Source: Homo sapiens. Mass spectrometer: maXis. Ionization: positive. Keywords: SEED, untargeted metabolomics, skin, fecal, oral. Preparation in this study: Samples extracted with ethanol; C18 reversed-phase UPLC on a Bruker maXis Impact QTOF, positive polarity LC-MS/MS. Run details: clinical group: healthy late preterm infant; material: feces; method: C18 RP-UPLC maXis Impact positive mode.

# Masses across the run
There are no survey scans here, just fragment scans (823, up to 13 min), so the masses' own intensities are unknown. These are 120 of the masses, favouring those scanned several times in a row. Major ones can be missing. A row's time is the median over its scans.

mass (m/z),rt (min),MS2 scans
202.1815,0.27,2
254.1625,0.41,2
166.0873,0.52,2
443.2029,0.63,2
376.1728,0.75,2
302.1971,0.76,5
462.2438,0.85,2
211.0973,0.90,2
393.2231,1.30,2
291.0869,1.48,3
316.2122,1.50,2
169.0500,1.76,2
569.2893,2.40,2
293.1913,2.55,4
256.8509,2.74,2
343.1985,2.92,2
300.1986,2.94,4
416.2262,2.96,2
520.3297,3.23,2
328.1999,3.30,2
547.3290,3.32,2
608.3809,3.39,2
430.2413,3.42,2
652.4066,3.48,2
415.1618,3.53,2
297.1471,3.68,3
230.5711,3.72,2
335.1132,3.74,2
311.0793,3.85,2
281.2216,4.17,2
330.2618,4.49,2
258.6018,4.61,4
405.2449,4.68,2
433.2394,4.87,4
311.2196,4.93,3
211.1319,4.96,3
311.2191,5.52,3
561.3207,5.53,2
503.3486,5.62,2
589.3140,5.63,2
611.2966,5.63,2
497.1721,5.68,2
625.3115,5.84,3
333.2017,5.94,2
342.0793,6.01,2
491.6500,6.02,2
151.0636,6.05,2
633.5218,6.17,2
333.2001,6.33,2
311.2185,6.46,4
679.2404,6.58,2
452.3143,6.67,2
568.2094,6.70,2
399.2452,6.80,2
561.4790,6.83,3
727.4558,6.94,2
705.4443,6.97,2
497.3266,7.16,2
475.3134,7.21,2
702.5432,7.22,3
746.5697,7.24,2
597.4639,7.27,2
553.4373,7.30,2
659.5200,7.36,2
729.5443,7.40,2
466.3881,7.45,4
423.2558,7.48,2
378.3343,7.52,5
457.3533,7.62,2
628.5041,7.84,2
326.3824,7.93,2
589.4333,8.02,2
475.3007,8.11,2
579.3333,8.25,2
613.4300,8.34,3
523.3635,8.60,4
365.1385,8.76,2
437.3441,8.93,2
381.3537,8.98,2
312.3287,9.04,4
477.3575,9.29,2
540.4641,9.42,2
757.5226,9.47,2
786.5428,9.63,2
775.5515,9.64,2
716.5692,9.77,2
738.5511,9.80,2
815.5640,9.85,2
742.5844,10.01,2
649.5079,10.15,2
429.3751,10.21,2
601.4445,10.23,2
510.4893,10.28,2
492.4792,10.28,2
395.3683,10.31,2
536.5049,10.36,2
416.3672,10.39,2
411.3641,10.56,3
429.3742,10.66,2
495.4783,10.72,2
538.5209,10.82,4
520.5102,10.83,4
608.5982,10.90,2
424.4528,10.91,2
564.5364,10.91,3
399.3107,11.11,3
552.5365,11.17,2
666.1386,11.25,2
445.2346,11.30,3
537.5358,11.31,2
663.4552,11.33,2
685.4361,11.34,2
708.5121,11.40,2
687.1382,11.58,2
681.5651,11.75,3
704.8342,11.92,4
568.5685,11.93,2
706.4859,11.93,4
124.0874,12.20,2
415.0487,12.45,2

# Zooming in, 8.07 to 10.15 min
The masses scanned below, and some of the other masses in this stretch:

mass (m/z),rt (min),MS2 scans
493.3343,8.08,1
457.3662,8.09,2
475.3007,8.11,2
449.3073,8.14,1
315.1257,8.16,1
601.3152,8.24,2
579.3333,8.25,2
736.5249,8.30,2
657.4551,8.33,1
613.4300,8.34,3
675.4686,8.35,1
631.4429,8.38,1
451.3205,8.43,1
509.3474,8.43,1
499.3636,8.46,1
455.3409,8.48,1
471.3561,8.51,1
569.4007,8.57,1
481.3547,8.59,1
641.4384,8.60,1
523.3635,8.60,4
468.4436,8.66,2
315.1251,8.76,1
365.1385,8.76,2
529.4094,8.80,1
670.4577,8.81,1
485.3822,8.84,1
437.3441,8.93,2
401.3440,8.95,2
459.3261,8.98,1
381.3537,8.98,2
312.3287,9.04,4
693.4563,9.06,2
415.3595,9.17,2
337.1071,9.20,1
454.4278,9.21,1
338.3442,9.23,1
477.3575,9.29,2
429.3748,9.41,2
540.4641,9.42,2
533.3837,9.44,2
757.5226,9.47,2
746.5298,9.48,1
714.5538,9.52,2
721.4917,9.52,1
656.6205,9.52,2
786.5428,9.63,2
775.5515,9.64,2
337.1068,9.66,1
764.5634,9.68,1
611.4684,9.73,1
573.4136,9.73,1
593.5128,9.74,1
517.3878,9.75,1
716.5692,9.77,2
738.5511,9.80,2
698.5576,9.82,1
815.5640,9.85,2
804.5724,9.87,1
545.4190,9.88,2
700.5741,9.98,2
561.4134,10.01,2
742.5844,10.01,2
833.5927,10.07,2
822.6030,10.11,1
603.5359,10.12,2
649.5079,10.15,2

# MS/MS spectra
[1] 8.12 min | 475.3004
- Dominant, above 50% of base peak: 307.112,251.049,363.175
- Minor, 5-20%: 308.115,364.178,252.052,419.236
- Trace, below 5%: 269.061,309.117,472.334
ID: C28H44O4P+; most likely C28H43O4P as [M+H]+. No structure assigned. Estimated probability 0.90. Class: Organic phosphoric acids and derivatives.
Peak assignments: m/z 307.112 C16H20O4P+ | m/z 363.175 C20H28O4P+ | m/z 419.236 C24H36O4P+ loss of C4H8

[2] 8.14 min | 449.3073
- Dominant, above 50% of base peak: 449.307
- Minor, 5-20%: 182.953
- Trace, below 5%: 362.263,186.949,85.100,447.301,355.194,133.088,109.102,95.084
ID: Tentative composition C28H42NaO3+. This ion alone may not settle the call.

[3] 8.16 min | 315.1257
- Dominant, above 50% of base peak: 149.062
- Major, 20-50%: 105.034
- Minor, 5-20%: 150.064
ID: Tentative composition C18H19O5+. Some main peaks are unassigned, so the spectrum may be mixed.

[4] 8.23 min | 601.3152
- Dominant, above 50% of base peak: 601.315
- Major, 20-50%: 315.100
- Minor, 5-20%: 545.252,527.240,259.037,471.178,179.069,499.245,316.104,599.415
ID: C28H51NaO10P+; most likely C28H51O10P as [M+Na]+. No structure assigned. This scan alone may not settle the call. Estimated probability 0.75.
Peak assignments: m/z 471.178 C20H33NaO9P+ | m/z 527.240 C24H41NaO9P+ loss of C4H10O | m/z 545.252 C24H43NaO10P+ loss of C4H8 | m/z 601.315 precursor

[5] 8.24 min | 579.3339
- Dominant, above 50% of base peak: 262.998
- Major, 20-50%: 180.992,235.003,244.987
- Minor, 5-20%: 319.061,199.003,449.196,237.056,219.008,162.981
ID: Appears at about the same time as scan 4, and together they fit one molecule, C28H51O10P, as [M+Na]+ there and [M+H]+ here. That would make the ion C28H52O10P+.

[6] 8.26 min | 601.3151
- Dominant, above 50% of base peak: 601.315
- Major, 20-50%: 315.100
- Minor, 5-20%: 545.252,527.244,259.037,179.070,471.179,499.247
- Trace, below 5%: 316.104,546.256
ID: C28H51NaO10P+; most likely C28H51O10P as [M+Na]+. No structure assigned. This scan alone may not settle the call. Estimated probability 0.76.
Peak assignments: m/z 471.179 C20H33NaO9P+ | m/z 527.244 C24H41NaO9P+ loss of C4H10O | m/z 545.252 C24H43NaO10P+ loss of C4H8 | m/z 601.315 precursor

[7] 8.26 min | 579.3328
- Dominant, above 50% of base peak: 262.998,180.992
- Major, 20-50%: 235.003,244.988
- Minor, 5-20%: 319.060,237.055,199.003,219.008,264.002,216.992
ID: Comes out with scan 4, and the two masses fit one molecule, C28H51O10P, as [M+Na]+ there and [M+H]+ here. So this ion is probably C28H52O10P+.

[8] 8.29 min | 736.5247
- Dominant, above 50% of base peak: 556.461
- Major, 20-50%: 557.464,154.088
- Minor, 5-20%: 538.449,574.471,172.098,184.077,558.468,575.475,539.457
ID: C38H74NO12+; most likely C38H73NO12 as [M+H]+. No structure assigned. Estimated probability 0.80.
Peak assignments: m/z 172.098 C8H14NO3+ | m/z 184.077 C12H10NO+ | m/z 538.449 C32H60NO5+ | m/z 556.461 C32H62NO6+ | m/z 574.471 C32H64NO7+
Candidates for C38H73NO12 [M+H]+, with the chance of each: CCCCCCCCCCCCCCCCCCCCCCC(O)C(=O)NC(COC1OC(CO)C(O)C(O)C1O)C(O)C(O)CCCC(=O)O (in silico) 13% | other 87%

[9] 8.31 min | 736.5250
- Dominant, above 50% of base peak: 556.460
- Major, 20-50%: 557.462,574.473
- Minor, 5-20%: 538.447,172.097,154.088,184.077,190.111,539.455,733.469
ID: C38H74NO12+; most likely C38H73NO12 as [M+H]+. No structure assigned. Estimated probability 0.80.
Peak assignments: m/z 154.088 C8H12NO2+ | m/z 172.097 C8H14NO3+ | m/z 184.077 C12H10NO+ | m/z 538.447 C32H60NO5+ | m/z 556.460 C32H62NO6+ | m/z 574.473 C32H64NO7+
Candidates for C38H73NO12 [M+H]+, with the chance of each: CCCCCCCCCCCCCCCCCCCCCCC(O)C(=O)NC(COC1OC(CO)C(O)C(O)C1O)C(O)C(O)CCCC(=O)O (in silico) 13% | other 87%

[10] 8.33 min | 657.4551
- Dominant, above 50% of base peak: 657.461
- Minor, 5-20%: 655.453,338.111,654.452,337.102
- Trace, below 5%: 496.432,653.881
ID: Tentative composition C34H66NaO10+. This scan alone may not settle the call.

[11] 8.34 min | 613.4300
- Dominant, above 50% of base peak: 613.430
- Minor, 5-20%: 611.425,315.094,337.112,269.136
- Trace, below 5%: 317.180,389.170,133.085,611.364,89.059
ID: Tentative composition C32H62NaO9+. This ion alone may not settle the call.

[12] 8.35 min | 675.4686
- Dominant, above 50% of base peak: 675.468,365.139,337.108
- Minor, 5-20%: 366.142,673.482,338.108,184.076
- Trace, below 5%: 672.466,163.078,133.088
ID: Tentative composition C34H68NaO11+. This ion alone may not settle the call.

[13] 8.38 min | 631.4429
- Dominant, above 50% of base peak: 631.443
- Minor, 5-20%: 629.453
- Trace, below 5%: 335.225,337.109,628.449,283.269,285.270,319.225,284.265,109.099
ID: Tentative composition C32H64NaO10+. This ion alone may not settle the call.

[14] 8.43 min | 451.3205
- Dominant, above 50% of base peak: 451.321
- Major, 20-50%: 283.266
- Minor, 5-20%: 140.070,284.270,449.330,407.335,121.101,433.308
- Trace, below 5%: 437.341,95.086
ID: Tentative composition C30H43O3+. This scan alone may not settle the call. Estimated probability 0.72.
Peak assignments: m/z 95.086 C7H11+ | m/z 121.101 C9H13+ | m/z 283.266 C18H35O2+ | m/z 407.335 C29H43O+ loss of CO2 | m/z 433.308 C30H41O2+ loss of H2O | m/z 451.321 precursor

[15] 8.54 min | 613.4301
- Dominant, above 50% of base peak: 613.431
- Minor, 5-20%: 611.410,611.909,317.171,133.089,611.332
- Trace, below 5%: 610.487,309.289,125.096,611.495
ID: Composition C32H62NaO9+; not identified further. This ion alone may not settle the call.

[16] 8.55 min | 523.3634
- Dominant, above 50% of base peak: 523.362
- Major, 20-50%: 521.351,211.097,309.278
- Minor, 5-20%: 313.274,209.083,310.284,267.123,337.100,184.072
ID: Composition C28H52NaO7+; not identified further. Estimated probability 0.95. Class: Glycerolipids. This scan alone may not settle the call.
Peak assignments: m/z 209.083 C11H13O4+ | m/z 211.097 C11H15O4+ | m/z 313.274 C19H37O3+ | m/z 523.362 precursor

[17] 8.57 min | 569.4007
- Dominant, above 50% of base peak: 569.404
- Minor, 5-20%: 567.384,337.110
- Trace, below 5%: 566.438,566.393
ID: Composition C30H58NaO8+; not identified further. This ion alone may not settle the call.

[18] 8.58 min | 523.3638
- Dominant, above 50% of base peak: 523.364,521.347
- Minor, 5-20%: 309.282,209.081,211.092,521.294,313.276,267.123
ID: Tentative composition C28H52NaO7+. This scan alone may not settle the call.

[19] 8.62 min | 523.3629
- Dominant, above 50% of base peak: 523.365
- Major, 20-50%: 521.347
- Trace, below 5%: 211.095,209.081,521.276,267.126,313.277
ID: Tentative composition C28H52NaO7+. This scan alone may not settle the call.

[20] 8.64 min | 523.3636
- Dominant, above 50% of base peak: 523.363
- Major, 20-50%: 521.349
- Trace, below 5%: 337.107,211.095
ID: Tentative composition C28H52NaO7+. This scan alone may not settle the call.

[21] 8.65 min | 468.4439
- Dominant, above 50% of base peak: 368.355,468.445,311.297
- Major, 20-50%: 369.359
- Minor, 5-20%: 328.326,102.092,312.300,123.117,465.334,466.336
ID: [M+H]+ of C29H57NO3; a weak lead is CCCCCCCCCCCCCCCCCC(=O)OCCN1C(C)(C)CC(O)CC1(C)C or something close to it. Estimated probability 0.68.
Peak assignments: m/z 102.092 C5H12NO+ | m/z 123.117 C9H15+ | m/z 311.297 C20H39O2+ | m/z 368.355 C23H46NO2+ | m/z 468.445 precursor

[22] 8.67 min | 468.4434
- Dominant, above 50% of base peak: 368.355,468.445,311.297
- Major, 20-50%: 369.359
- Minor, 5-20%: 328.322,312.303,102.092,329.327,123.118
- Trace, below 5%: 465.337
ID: [M+H]+ of C29H57NO3; a weak lead is CCCCCCCCCCCCCCCCCC(=O)OCCN1C(C)(C)CC(O)CC1(C)C or something close to it. Estimated probability 0.68.
Peak assignments: m/z 102.092 C5H12NO+ | m/z 123.118 C9H15+ | m/z 311.297 C20H39O2+ | m/z 328.322 C20H42NO2+ | m/z 368.355 C23H46NO2+ | m/z 468.445 precursor

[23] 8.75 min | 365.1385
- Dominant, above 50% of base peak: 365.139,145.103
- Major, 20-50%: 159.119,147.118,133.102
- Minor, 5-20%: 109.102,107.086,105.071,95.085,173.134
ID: Tentative composition C22H21O5+. Estimated probability 0.68.
Peak assignments: m/z 95.085 C7H11+ | m/z 105.071 C8H9+ | m/z 107.086 C8H11+ | m/z 109.102 C8H13+ | m/z 133.102 C10H13+ | m/z 145.103 C11H13+ | m/z 147.118 C11H15+ | m/z 159.119 C12H15+ | m/z 365.139 precursor

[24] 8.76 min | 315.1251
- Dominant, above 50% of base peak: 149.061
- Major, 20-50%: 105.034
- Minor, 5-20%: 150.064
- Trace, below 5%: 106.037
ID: Likely Diethylene glycol dibenzoate, O=C(OCCOCCOC(=O)c1ccccc1)c1ccccc1 or a close isomer (C18H18O5, [M+H]+). Estimated probability 0.89.
Peak assignments: m/z 105.034 C7H5O+ | m/z 149.061 C9H9O2+
Candidates for C18H18O5 [M+H]+, with the chance of each: Diethylene glycol dibenzoate, O=C(OCCOCCOC(=O)c1ccccc1)c1ccccc1 45% | other 55%

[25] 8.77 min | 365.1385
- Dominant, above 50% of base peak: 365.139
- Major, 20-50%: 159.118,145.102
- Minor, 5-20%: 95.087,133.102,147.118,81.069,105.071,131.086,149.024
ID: Tentative composition C22H21O5+. Estimated probability 0.64.
Peak assignments: m/z 81.069 C6H9+ | m/z 95.087 C7H11+ | m/z 105.071 C8H9+ | m/z 131.086 C10H11+ | m/z 133.102 C10H13+ | m/z 145.102 C11H13+ | m/z 147.118 C11H15+ | m/z 149.024 C8H5O3+ | m/z 159.118 C12H15+ | m/z 365.139 precursor

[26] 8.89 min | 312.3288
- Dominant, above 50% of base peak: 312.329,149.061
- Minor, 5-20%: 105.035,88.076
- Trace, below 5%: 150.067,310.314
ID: Tentative composition C20H42NO+. This scan alone may not settle the call.

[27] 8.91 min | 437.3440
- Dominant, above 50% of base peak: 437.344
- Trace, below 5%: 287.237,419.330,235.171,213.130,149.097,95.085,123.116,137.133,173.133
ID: Tentative composition C30H45O2+. Estimated probability 0.55.
Peak assignments: m/z 95.085 C7H11+ | m/z 123.116 C9H15+ | m/z 137.133 C10H17+ | m/z 149.097 C10H13O+ | m/z 173.133 C13H17+ | m/z 213.130 C15H17O+ | m/z 235.171 C15H23O2+ | m/z 287.237 C20H31O+ | m/z 419.330 C30H43O+ loss of H2O | m/z 437.344 precursor

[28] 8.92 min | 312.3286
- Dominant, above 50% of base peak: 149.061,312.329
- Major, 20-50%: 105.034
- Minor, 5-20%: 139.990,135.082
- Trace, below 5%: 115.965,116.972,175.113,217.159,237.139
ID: Tentative composition C20H42NO+. This scan alone may not settle the call.

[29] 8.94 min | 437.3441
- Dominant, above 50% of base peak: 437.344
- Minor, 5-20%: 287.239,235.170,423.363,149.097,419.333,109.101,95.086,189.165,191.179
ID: Tentative composition C30H45O2+. Estimated probability 0.61.
Peak assignments: m/z 95.086 C7H11+ | m/z 109.101 C8H13+ | m/z 149.097 C10H13O+ | m/z 189.165 C14H21+ | m/z 191.179 C14H23+ | m/z 235.170 C15H23O2+ | m/z 287.239 C20H31O+ | m/z 419.333 C30H43O+ loss of H2O | m/z 437.344 precursor

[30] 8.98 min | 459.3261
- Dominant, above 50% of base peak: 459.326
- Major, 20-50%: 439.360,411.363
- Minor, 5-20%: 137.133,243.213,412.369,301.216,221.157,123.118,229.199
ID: Tentative composition C30H44NaO2+. This ion alone may not settle the call.

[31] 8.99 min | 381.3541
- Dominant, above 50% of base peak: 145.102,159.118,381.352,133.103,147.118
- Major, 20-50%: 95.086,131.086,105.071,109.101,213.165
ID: C28H45+; most likely C28H48O2 as [M+H-2H2O]+. No structure assigned. Estimated probability 0.72.
Peak assignments: m/z 95.086 C7H11+ | m/z 105.071 C8H9+ | m/z 109.101 C8H13+ | m/z 131.086 C10H11+ | m/z 133.103 C10H13+ | m/z 145.102 C11H13+ | m/z 147.118 C11H15+ | m/z 159.118 C12H15+ | m/z 213.165 C16H21+ | m/z 381.352 precursor

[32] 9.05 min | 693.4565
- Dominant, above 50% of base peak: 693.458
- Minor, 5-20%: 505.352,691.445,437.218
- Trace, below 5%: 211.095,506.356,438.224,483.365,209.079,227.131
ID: Tentative composition C37H66NaO10+.
Peak assignments: m/z 437.218 C21H34NaO8+ | m/z 693.458 precursor

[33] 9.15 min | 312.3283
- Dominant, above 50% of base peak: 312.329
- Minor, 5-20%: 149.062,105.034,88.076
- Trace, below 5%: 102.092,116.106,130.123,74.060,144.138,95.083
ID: C20H42NO+; most likely C20H41NO as [M+H]+. No structure assigned.

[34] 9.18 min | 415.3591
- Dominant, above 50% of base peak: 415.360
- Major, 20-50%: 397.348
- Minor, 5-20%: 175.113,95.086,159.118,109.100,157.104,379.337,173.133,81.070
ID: C28H47O2+; most likely C28H46O2 as [M+H]+. No structure assigned. This scan alone may not settle the call. Estimated probability 0.73.
Peak assignments: m/z 81.070 C6H9+ | m/z 95.086 C7H11+ | m/z 109.100 C8H13+ | m/z 159.118 C12H15+ | m/z 173.133 C13H17+ | m/z 175.113 C12H15O+ | m/z 379.337 C28H43+ loss of 2 H2O | m/z 397.348 C28H45O+ loss of H2O | m/z 415.360 precursor
Candidates for C28H46O2 [M+H]+, with the chance of each: CC(C)C(C)CCC(C)C1CCC2C3C(C=O)=C4CC(O)CCC4(C)C3CCC12C 19% | C=C1C(=CC=C2CCCC3(C)C2CCC3C(C)CCC(C)C(C)C)CC(O)CC1O 18% | CCC(CCCC1CCC2C3C(=O)C=C4CC(O)CCC4(C)C3CCC12C)C(C)C 5% | CC(CCCC(C)(C)C)C1CCC2C3C(=O)C=C4CC(O)CCC4(C)C3CCC12C 4% | 7-Ketocampesterol, CC(C)C(C)CCC(C)C1CCC2C3C(=O)C=C4CC(O)CCC4(C)C3CCC12C 3% | other 51%

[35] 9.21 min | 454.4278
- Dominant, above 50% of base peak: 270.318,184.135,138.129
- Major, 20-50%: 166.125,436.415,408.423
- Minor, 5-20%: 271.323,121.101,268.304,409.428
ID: [M+H]+ of C28H55NO3; a weak lead is 10-(octadecylamino)-10-oxodecanoic acid, CCCCCCCCCCCCCCCCCCNC(=O)CCCCCCCCC(=O)O or something close to it. Estimated probability 0.69. Class: Fatty Acyls.
Peak assignments: m/z 121.101 C9H13+ | m/z 138.129 C9H16N+ | m/z 184.135 C10H18NO2+ | m/z 270.318 C18H40N+ | m/z 408.423 C27H54NO+ loss of CH2O2 | m/z 436.415 C28H54NO2+ loss of H2O

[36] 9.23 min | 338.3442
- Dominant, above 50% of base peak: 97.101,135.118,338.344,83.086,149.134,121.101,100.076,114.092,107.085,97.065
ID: Tentatively the lipid FA 22:1 amide (C22H43NO, [M+H]+). Estimated probability 0.50.
Peak assignments: m/z 83.086 C6H11+ | m/z 97.065 C6H9O+ | m/z 97.101 C7H13+ | m/z 100.076 C5H10NO+ | m/z 107.085 C8H11+ | m/z 114.092 C6H12NO+ | m/z 121.101 C9H13+ | m/z 135.118 C10H15+ | m/z 338.344 precursor

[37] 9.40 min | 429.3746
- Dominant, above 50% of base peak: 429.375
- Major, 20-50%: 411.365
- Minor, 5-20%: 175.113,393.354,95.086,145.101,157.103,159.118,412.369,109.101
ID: [M+H]+ of C29H48O2; a weak lead is CCC(CCC(C)C1CCC2C3C(=O)C=C4CC(O)CCC4(C)C3CCC12C)C(C)C or something close to it. Estimated probability 0.51. Class: Steroids and steroid derivatives.
Peak assignments: m/z 95.086 C7H11+ | m/z 109.101 C8H13+ | m/z 145.101 C11H13+ | m/z 157.103 C12H13+ | m/z 159.118 C12H15+ | m/z 175.113 C12H15O+ | m/z 393.354 C29H45+ loss of 2 H2O | m/z 411.365 C29H47O+ loss of H2O | m/z 429.375 precursor
Candidates for C29H48O2 [M+H]+, with the chance of each: CCC(CCC(C)C1CCC2C3C(=O)C=C4CC(O)CCC4(C)C3CCC12C)C(C)C 35% | CCC(CCC(C)C1CCC2C3C(C=O)=C4CC(O)CCC4(C)C3CCC12C)C(C)C 7% | Stigmastane-3,6-dione, CCC(CCC(C)C1CCC2C3CC(=O)C4CC(=O)CCC4(C)C3CCC12C)C(C)C 5% | other 53%

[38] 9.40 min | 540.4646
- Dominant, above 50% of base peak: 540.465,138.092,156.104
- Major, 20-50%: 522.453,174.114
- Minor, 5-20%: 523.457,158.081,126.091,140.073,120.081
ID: Likely the lipid Cer 32:2;O4 (C32H61NO5, [M+H]+). This scan alone may not settle the call. Estimated probability 0.74.
Peak assignments: m/z 120.081 C8H10N+ | m/z 126.091 C7H12NO+ | m/z 138.092 C8H12NO+ | m/z 156.104 C8H14NO2+ | m/z 158.081 C7H12NO3+ | m/z 174.114 C8H16NO3+ | m/z 522.453 C32H60NO4+ loss of H2O | m/z 540.465 precursor

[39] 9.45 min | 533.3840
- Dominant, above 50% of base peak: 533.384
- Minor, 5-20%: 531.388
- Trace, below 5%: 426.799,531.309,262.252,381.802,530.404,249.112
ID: Tentative composition C30H54NaO6+. This ion alone may not settle the call.

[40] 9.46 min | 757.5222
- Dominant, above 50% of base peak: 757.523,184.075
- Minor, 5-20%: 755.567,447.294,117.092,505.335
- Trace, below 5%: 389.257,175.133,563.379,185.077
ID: Tentative composition C42H75N2NaO6P+. This ion alone may not settle the call. Estimated probability 0.81.
Peak assignments: m/z 117.092 C6H13O2+ | m/z 175.133 C9H19O3+ | m/z 757.523 precursor

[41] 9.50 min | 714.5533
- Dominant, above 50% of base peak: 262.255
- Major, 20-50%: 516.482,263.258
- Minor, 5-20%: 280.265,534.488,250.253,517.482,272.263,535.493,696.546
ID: Tentatively the lipid HexCer 34:2;O3 (C40H75NO9, [M+H]+). Estimated probability 0.52.
Peak assignments: m/z 250.253 C17H32N+ | m/z 262.255 C18H32N+ | m/z 280.265 C18H34NO+ | m/z 516.482 C34H62NO2+ | m/z 534.488 C34H64NO3+ | m/z 696.546 C40H74NO8+ loss of H2O

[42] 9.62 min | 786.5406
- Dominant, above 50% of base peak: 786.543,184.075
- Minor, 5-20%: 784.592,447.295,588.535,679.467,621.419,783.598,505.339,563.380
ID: Tentative composition C44H78NNaO7P+. This ion alone may not settle the call. Estimated probability 0.76.

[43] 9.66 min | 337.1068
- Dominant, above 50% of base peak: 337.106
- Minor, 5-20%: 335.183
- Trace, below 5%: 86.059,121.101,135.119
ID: Tentative composition C18H18NaO5+. This scan alone may not settle the call.

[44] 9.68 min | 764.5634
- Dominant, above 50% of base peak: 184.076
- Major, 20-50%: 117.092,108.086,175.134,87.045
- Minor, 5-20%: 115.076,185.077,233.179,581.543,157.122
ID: Tentatively the lipid PC O-36:6 (C44H78NO7P, [M+H]+). This scan alone may not settle the call. Estimated probability 0.69.
Peak assignments: m/z 87.045 C4H7O2+ | m/z 115.076 C6H11O2+ | m/z 117.092 C6H13O2+ | m/z 157.122 C9H17O2+ | m/z 175.134 C9H19O3+ | m/z 184.076 C12H10NO+

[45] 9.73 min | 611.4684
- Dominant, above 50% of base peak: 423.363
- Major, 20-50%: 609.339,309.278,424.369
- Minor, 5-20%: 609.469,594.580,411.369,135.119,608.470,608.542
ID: C39H63O5+; most likely C39H62O5 as [M+H]+. No structure assigned. This scan alone may not settle the call. Estimated probability 0.71.
Peak assignments: m/z 309.278 C20H37O2+ | m/z 423.363 C30H47O+

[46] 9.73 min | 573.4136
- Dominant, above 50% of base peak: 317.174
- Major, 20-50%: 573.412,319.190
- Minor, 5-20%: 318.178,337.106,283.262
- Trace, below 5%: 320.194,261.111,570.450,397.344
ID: C33H58NaO6+; most likely C33H58O6 as [M+Na]+. No structure assigned. Estimated probability 0.78.
Peak assignments: m/z 283.262 C18H35O2+ | m/z 317.174 C17H26NaO4+ | m/z 573.412 precursor

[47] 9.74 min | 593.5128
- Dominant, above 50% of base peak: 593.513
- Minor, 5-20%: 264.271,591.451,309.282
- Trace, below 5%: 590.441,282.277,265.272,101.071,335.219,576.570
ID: Composition C37H69O5+; not identified further. This scan alone may not settle the call.

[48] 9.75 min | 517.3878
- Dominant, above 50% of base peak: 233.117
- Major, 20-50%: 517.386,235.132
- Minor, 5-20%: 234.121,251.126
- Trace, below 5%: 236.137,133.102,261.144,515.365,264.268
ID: C30H54NaO5+; most likely C30H54O5 as [M+Na]+. No structure assigned. This scan alone may not settle the call. Estimated probability 0.80.

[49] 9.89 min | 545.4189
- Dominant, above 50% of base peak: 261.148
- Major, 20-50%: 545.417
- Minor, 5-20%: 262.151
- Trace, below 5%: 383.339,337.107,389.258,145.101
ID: C32H58NaO5+; most likely C32H58O5 as [M+Na]+. No structure assigned. Estimated probability 0.88.
Candidates for C32H58O5 [M+Na]+, with the chance of each: CCCCCCCCCCCCCCCCCC(=O)OC1CCC(C)C23OC(C)C(CC(O)C12C)C3O (in silico) 4% | CCCCCCCCCCCCCCCCCC(=O)OC1CCC(O)C2CC(=O)OC(C)CCCCC12 (in silico) 3% | CCCCCCCCCCCCCCCCCOC1OC2OC3(C)CCC4C(C)CCC(C1C)C24OO3 (in silico) 3% | other 90%

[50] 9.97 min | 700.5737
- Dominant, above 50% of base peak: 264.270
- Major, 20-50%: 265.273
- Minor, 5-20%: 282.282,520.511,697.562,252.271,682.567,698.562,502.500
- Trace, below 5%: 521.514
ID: Tentatively the lipid HexCer 34:1;O2 (C40H77NO8, [M+H]+). Estimated probability 0.61.
Peak assignments: m/z 252.271 C17H34N+ | m/z 264.270 C18H34N+ | m/z 282.282 C18H36NO+ | m/z 502.500 C34H64NO+ | m/z 520.511 C34H66NO2+ | m/z 682.567 C40H76NO7+ loss of H2O

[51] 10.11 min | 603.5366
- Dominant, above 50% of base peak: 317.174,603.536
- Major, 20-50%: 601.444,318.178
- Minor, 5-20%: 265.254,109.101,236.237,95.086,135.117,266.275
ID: Tentative composition C39H71O4+. This scan alone may not settle the call.

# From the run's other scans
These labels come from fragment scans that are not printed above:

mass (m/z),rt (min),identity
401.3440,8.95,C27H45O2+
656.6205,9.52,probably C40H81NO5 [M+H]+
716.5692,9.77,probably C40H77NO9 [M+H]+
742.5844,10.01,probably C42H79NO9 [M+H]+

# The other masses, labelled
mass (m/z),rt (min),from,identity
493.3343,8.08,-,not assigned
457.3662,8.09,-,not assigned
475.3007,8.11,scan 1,probably C28H43O4P [M+H]+
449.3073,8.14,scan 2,tentatively C28H42NaO3+
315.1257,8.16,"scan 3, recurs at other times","tentatively C18H19O5+ (the spectrum may be mixed) (perhaps background, or a peak's tail)"
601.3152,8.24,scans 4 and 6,probably C28H51O10P [M+Na]+
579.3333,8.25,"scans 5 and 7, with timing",probably [M+H]+ of the molecule that gives 601.3152 (C28H51O10P)
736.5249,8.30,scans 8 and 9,probably C38H73NO12 [M+H]+
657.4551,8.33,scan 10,tentatively C34H66NaO10+
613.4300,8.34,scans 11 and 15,tentatively C32H62NaO9+
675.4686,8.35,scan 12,tentatively C34H68NaO11+
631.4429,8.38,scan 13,tentatively C32H64NaO10+
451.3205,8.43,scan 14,tentatively C30H43O3+
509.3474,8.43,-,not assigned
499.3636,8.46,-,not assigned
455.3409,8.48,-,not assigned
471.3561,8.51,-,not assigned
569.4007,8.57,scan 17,probably C30H58NaO8+
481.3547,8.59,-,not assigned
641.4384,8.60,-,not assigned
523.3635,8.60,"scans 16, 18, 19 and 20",probably C28H52NaO7+
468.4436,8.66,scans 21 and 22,"tentatively CCCCCCCCCCCCCCCCCC(=O)OCCN1C(C)(C)CC(O)CC1(C)C or an isomer, C29H57NO3 [M+H]+, usually a lab contaminant"
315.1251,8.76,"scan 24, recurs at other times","likely Diethylene glycol dibenzoate or an isomer, C18H18O5 [M+H]+, usually a lab contaminant (perhaps background, or a peak's tail)"
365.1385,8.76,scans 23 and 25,tentatively C22H21O5+
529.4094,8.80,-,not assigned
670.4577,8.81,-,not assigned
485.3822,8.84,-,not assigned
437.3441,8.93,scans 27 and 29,tentatively C30H45O2+
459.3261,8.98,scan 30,tentatively C30H44NaO2+
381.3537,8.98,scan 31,probably C28H48O2 [M+H-2H2O]+
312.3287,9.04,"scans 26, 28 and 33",probably C20H41NO [M+H]+
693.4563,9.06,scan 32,tentatively C37H66NaO10+
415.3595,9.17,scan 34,probably C28H46O2 [M+H]+
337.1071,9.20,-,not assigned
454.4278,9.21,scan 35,"tentatively 10-(octadecylamino)-10-oxodecanoic acid or an isomer, C28H55NO3 [M+H]+, usually a lab contaminant"
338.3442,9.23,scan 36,"tentatively FA 22:1 amide, C22H43NO [M+H]+, usually a lab contaminant"
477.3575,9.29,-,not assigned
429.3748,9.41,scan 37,"tentatively CCC(CCC(C)C1CCC2C3C(=O)C=C4CC(O)CCC4(C)C3CCC12C)C(C)C or an isomer, C29H48O2 [M+H]+"
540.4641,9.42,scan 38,"likely Cer 32:2;O4, C32H61NO5 [M+H]+"
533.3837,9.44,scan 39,tentatively C30H54NaO6+
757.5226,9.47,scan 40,tentatively C42H75N2NaO6P+
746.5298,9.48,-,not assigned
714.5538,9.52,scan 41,"tentatively HexCer 34:2;O3, C40H75NO9 [M+H]+"
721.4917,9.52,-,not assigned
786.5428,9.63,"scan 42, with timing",probably [M+Na]+ of the molecule that gives 764.5634 (tentatively PC O-36:6)
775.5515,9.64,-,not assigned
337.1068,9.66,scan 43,tentatively C18H18NaO5+
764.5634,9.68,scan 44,"tentatively PC O-36:6, C44H78NO7P [M+H]+"
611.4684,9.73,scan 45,probably C39H62O5 [M+H]+
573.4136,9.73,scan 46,probably C33H58O6 [M+Na]+
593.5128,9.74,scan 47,probably C37H69O5+
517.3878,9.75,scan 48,probably C30H54O5 [M+Na]+
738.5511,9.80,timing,probably [M+Na]+ of the molecule that gives 716.5692 (C40H77NO9)
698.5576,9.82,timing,probably [M+H-H2O]+ of the molecule that gives 716.5692 (C40H77NO9)
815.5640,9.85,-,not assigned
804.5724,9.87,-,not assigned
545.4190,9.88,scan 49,probably C32H58O5 [M+Na]+
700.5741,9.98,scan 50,"tentatively HexCer 34:1;O2, C40H77NO8 [M+H]+"
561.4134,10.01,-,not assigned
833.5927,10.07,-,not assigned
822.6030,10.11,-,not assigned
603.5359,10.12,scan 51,tentatively C39H71O4+
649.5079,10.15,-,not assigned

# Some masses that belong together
- At 8.24 min, 2 masses probably come from one molecule, C28H51O10P: 601.3152 [M+Na]+ and 579.3333 [M+H]+.
- At 9.68 min, 2 masses probably come from one molecule, tentatively PC O-36:6 (C44H78NO7P): 764.5634 [M+H]+ and 786.5428 [M+Na]+.
- At 9.77 min, 3 masses probably come from one molecule, C40H77NO9: 716.5692 [M+H]+, 738.5511 [M+Na]+ and 698.5576 [M+H-H2O]+.